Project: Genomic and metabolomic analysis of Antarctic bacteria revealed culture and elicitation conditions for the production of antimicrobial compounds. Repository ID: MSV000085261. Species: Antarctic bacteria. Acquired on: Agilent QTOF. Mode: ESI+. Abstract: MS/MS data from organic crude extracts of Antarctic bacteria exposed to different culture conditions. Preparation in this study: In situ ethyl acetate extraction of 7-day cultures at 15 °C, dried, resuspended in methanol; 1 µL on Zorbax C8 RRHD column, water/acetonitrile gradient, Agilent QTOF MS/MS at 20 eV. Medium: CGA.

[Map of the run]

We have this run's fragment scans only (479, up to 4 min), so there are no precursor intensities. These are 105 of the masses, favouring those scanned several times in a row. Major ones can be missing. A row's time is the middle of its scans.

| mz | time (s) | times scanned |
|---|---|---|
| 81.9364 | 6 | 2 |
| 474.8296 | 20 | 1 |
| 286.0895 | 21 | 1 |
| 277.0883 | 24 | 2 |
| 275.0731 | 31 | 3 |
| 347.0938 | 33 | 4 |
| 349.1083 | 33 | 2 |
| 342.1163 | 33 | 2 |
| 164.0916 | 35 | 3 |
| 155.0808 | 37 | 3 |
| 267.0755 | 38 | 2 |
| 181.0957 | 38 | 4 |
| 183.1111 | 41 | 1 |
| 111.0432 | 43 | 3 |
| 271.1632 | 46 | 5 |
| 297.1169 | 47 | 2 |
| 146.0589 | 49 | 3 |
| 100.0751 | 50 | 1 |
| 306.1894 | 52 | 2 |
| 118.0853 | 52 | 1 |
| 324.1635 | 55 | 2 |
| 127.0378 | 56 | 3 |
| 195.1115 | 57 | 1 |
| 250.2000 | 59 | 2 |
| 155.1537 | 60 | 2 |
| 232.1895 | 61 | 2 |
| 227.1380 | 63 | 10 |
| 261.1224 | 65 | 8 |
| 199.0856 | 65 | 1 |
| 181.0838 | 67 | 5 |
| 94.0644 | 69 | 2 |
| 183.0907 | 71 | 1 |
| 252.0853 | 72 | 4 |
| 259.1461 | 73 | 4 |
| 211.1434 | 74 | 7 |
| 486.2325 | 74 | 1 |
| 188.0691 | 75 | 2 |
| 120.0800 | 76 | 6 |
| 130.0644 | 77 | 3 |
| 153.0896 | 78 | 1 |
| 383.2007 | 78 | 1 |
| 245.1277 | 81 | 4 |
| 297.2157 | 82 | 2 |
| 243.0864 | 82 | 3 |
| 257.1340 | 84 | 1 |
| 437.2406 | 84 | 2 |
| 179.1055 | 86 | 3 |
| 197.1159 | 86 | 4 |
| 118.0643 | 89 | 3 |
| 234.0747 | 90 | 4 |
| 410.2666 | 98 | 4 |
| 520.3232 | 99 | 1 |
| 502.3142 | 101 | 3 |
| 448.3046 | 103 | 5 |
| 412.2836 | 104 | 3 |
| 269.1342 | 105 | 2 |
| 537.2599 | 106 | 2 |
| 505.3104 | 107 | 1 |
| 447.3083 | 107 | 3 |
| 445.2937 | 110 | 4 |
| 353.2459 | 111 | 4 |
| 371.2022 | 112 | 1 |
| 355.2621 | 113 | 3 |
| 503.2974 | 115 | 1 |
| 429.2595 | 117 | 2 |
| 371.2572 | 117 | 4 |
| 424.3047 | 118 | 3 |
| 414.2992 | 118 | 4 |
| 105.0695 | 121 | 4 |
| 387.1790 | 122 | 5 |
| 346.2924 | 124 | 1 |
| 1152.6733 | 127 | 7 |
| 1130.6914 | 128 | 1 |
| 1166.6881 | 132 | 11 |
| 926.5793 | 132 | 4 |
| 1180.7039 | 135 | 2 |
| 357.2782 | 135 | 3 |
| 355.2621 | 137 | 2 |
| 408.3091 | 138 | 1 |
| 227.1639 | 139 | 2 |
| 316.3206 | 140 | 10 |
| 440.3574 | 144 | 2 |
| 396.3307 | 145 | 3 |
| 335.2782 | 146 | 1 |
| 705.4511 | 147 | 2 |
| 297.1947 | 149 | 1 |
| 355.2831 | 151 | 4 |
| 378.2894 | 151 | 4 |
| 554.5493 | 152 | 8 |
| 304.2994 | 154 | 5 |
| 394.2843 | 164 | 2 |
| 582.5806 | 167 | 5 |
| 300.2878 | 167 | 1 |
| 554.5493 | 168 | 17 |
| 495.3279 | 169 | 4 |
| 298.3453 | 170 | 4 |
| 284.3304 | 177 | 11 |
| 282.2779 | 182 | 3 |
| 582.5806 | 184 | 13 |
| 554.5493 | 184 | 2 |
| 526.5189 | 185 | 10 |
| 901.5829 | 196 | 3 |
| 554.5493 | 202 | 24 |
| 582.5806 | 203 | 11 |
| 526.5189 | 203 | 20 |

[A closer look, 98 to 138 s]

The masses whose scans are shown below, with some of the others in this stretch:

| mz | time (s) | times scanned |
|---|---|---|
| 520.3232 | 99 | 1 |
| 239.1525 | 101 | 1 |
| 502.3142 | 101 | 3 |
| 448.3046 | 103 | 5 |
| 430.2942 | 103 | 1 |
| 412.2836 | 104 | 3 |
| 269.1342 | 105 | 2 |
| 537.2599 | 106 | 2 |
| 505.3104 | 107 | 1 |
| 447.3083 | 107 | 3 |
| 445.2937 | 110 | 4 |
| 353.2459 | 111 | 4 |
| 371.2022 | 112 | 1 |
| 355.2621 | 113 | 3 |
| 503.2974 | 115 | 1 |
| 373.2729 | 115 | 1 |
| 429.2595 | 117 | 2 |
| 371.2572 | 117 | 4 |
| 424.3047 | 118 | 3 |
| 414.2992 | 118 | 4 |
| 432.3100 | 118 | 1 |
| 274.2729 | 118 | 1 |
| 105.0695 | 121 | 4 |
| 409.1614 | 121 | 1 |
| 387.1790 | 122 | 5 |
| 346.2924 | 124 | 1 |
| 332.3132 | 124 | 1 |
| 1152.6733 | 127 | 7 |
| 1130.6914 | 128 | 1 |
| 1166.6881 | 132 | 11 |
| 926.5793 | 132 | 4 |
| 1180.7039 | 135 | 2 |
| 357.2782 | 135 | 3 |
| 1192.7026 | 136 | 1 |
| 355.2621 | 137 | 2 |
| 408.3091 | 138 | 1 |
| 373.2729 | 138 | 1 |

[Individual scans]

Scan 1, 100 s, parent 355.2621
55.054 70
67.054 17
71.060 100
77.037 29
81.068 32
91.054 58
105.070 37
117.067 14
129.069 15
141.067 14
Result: Best ion formula, uncertain: C20H36NO4+. The selected precursor is its M+1 isotope peak. Confidence 0.58.

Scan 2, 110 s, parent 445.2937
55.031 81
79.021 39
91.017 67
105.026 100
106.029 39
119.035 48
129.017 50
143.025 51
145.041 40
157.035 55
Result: Composition C27H41O5+; not identified further. This scan alone may not settle the call. Much of the strong signal is not assigned to this ion.

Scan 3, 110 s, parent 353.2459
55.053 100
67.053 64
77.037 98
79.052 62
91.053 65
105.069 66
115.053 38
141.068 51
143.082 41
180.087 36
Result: Best ion formula, uncertain: C24H33O2+. Confidence 0.88.
Structure candidates for C24H32O2 [M+H]+, most likely first: CC(C=CC1CC1(C)c1ccc2c(c1)C(C)(C)CCC2(C)C)=CC(=O)O: 22% | CCOC(=O)C=C(C)C=CC1=C(C#CC2=C(C)CCCC2(C)C)CCC1: 5% | COC(=O)C1CCC2CCC3C(=C2C1)C=CC1=C2CCCCC2CCC13: 4% | something else: 69%
Annotated peaks: 55.053 C4H7+ | 67.053 C5H7+ | 77.037 C6H5+ | 91.053 C7H7+ | 105.069 C8H9+ | 115.053 C9H7+ | 141.068 C11H9+

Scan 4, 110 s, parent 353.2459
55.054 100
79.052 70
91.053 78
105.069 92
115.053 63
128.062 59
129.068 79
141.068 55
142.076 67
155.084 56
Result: Best ion formula, uncertain: C24H33O2+. Confidence 0.88.
Structure candidates for C24H32O2 [M+H]+, most likely first: CC(C=CC1CC1(C)c1ccc2c(c1)C(C)(C)CCC2(C)C)=CC(=O)O: 22% | CCOC(=O)C=C(C)C=CC1=C(C#CC2=C(C)CCCC2(C)C)CCC1: 5% | COC(=O)C1CCC2CCC3C(=C2C1)C=CC1=C2CCCCC2CCC13: 4% | something else: 69%
Annotated peaks: 55.054 C4H7+ | 79.052 C6H7+ | 91.053 C7H7+ | 105.069 C8H9+ | 115.053 C9H7+ | 155.084 C12H11+ (loss of C12H22O2)

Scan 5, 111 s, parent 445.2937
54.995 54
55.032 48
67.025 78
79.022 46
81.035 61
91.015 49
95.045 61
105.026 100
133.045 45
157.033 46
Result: Composition C27H41O5+; not identified further. This scan alone may not settle the call. Much of the strong signal is not assigned to this ion.

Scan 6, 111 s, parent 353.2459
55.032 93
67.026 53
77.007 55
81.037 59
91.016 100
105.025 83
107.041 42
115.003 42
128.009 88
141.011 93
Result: Best ion formula, uncertain: C24H33O2+. This scan alone may not settle the call. Much of the strong signal is not assigned to this ion.

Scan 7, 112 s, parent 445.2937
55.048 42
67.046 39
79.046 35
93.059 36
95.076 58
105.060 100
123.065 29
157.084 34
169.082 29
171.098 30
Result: Composition C27H41O5+; not identified further. This scan alone may not settle the call. Much of the strong signal is not assigned to this ion.

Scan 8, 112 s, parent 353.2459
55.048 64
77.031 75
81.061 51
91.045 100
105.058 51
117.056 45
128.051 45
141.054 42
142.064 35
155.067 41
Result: Best ion formula, uncertain: C24H33O2+. This scan alone may not settle the call. Much of the strong signal is not assigned to this ion.

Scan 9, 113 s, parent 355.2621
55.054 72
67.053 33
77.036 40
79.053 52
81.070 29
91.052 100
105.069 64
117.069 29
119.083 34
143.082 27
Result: Best ion formula, uncertain: C24H35O2+. This ion alone may not settle the call. Confidence 0.85.
Annotated peaks: 55.054 C4H7+ | 67.053 C5H7+ | 79.053 C6H7+ | 81.070 C6H9+ | 91.052 C7H7+ | 105.069 C8H9+ | 117.069 C9H9+

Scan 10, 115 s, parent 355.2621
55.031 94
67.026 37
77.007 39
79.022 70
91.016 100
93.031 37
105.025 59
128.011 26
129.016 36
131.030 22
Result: Best ion formula, uncertain: C24H35O2+. This ion alone may not settle the call. Much of the strong signal is not assigned to this ion.

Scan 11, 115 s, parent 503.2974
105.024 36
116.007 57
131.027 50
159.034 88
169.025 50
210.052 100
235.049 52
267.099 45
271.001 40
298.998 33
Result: Best ion formula, uncertain: C29H43O7+. This ion alone may not settle the call. Much of the strong signal is not assigned to this ion.

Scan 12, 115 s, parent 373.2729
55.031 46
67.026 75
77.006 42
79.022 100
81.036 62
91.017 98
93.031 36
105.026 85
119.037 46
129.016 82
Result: Composition C24H37O3+; not identified further. This scan alone may not settle the call. Much of the strong signal is not assigned to this ion.

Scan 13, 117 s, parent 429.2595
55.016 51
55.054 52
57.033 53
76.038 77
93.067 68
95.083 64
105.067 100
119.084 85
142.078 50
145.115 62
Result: Best ion formula, uncertain: C24H38NaO5+. This scan alone may not settle the call. Confidence 0.86.
Structure candidates for C24H38O5 [M+Na]+, most likely first: 3-Dehydrocholic acid, CC(CCC(=O)O)C1CCC2C3C(O)CC4CC(=O)CCC4(C)C3CC(O)C12C: 4% | Alfaprostol, COC(=O)CCCC=CCC1C(O)CC(O)C1C#CC(O)CCC1CCCCC1: 3% | C=C(C)C(=O)OCCCCCCC=COC=CCCCCCCOC(=O)C(=C)C: 3% | something else: 90%
Annotated peaks: 55.054 C4H7+ | 57.033 C3H5O+

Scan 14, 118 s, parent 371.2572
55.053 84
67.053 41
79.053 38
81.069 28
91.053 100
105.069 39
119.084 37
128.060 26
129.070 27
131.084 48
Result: Ion C24H35O3+, likely [M+H]+ of C24H34O3; structure open. Confidence 0.79.
Annotated peaks: 55.053 C4H7+ | 67.053 C5H7+ | 79.053 C6H7+ | 81.069 C6H9+ | 91.053 C7H7+ | 105.069 C8H9+ | 119.084 C9H11+ | 129.070 C10H9+ | 131.084 C10H11+

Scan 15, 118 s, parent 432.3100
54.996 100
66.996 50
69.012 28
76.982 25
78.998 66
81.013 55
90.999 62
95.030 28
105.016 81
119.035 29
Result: Best ion formula, uncertain: C26H42NO4+. This scan alone may not settle the call. Much of the strong signal is not assigned to this ion.

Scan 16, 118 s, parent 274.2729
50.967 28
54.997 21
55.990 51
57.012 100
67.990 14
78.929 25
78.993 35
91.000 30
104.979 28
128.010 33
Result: Best ion formula, uncertain: C16H36NO2+. Much of the strong signal is not assigned to this ion.

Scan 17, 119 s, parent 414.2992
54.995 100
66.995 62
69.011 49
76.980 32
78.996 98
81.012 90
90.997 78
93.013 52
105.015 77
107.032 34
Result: Composition C26H40NO3+; not identified further. This scan alone may not settle the call. Much of the strong signal is not assigned to this ion.

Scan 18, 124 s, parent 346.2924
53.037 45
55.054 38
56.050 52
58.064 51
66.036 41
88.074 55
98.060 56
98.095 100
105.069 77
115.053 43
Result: Tentative formulas, best first: C19H40NO4+ 0.55. Under C19H40NO4+: assigned product ions: 115.053 C9H7+, 105.069 C8H9+, 55.054 C4H7+, 53.037 C4H5+. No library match.

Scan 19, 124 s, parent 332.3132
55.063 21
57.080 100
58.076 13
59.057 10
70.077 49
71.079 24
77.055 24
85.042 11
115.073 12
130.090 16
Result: Best ion formula, uncertain: C19H42NO3+. This scan alone may not settle the call. Much of the strong signal is not assigned to this ion.

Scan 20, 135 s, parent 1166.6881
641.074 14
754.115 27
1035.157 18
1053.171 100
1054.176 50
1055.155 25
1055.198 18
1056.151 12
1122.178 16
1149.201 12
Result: Best ion formula, uncertain: C54H97N9NaO17+. This scan alone may not settle the call. Much of the strong signal is not assigned to this ion.

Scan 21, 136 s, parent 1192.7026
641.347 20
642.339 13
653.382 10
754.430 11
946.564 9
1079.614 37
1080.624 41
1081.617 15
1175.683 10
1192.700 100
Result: Losses from the precursor: NH3 to 1175.683. No formula scored well. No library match.

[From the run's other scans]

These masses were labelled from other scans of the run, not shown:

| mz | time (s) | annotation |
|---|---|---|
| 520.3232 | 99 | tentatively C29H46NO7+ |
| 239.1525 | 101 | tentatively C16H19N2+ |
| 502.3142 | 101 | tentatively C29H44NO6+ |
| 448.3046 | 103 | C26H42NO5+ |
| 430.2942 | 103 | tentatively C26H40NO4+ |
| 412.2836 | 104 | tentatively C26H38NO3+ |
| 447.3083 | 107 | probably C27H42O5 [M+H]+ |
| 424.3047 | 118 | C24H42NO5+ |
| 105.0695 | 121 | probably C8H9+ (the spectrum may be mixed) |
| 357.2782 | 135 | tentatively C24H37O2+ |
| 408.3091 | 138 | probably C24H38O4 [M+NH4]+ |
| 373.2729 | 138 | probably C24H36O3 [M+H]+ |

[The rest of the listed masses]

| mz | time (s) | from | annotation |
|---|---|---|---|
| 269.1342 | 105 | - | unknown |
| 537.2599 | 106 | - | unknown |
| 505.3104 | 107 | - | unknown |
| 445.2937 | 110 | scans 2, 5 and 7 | probably C27H41O5+ (the spectrum may be mixed) |
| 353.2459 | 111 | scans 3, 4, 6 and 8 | tentatively C24H33O2+ |
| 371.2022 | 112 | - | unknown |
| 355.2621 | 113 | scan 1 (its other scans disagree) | perhaps an isotope peak of C20H36NO4+ |
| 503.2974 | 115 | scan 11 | tentatively C29H43O7+ (the spectrum may be mixed) |
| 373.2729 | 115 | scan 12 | probably C24H37O3+ (the spectrum may be mixed) |
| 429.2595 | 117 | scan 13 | tentatively C24H38NaO5+ |
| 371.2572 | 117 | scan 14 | probably C24H34O3 [M+H]+ |
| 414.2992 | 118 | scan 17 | probably C26H40NO3+ (the spectrum may be mixed) |
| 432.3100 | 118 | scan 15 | tentatively C26H42NO4+ (the spectrum may be mixed) |
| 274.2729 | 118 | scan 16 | tentatively C16H36NO2+ (the spectrum may be mixed) |
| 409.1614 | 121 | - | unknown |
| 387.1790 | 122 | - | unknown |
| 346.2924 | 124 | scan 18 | unknown |
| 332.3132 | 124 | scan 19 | tentatively C19H42NO3+ (the spectrum may be mixed) |
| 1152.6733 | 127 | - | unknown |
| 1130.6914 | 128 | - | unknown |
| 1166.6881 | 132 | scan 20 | tentatively C54H97N9NaO17+ (the spectrum may be mixed) |
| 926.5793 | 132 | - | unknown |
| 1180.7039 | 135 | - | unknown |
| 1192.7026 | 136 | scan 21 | unknown |
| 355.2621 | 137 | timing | probably [M+H-H2O]+ of the molecule that gives 373.2729 (C24H36O3) |

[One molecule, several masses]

- At 138 s, 2 masses probably come from one molecule, C24H36O3: 373.2729 [M+H]+ and 355.2621 [M+H-H2O]+.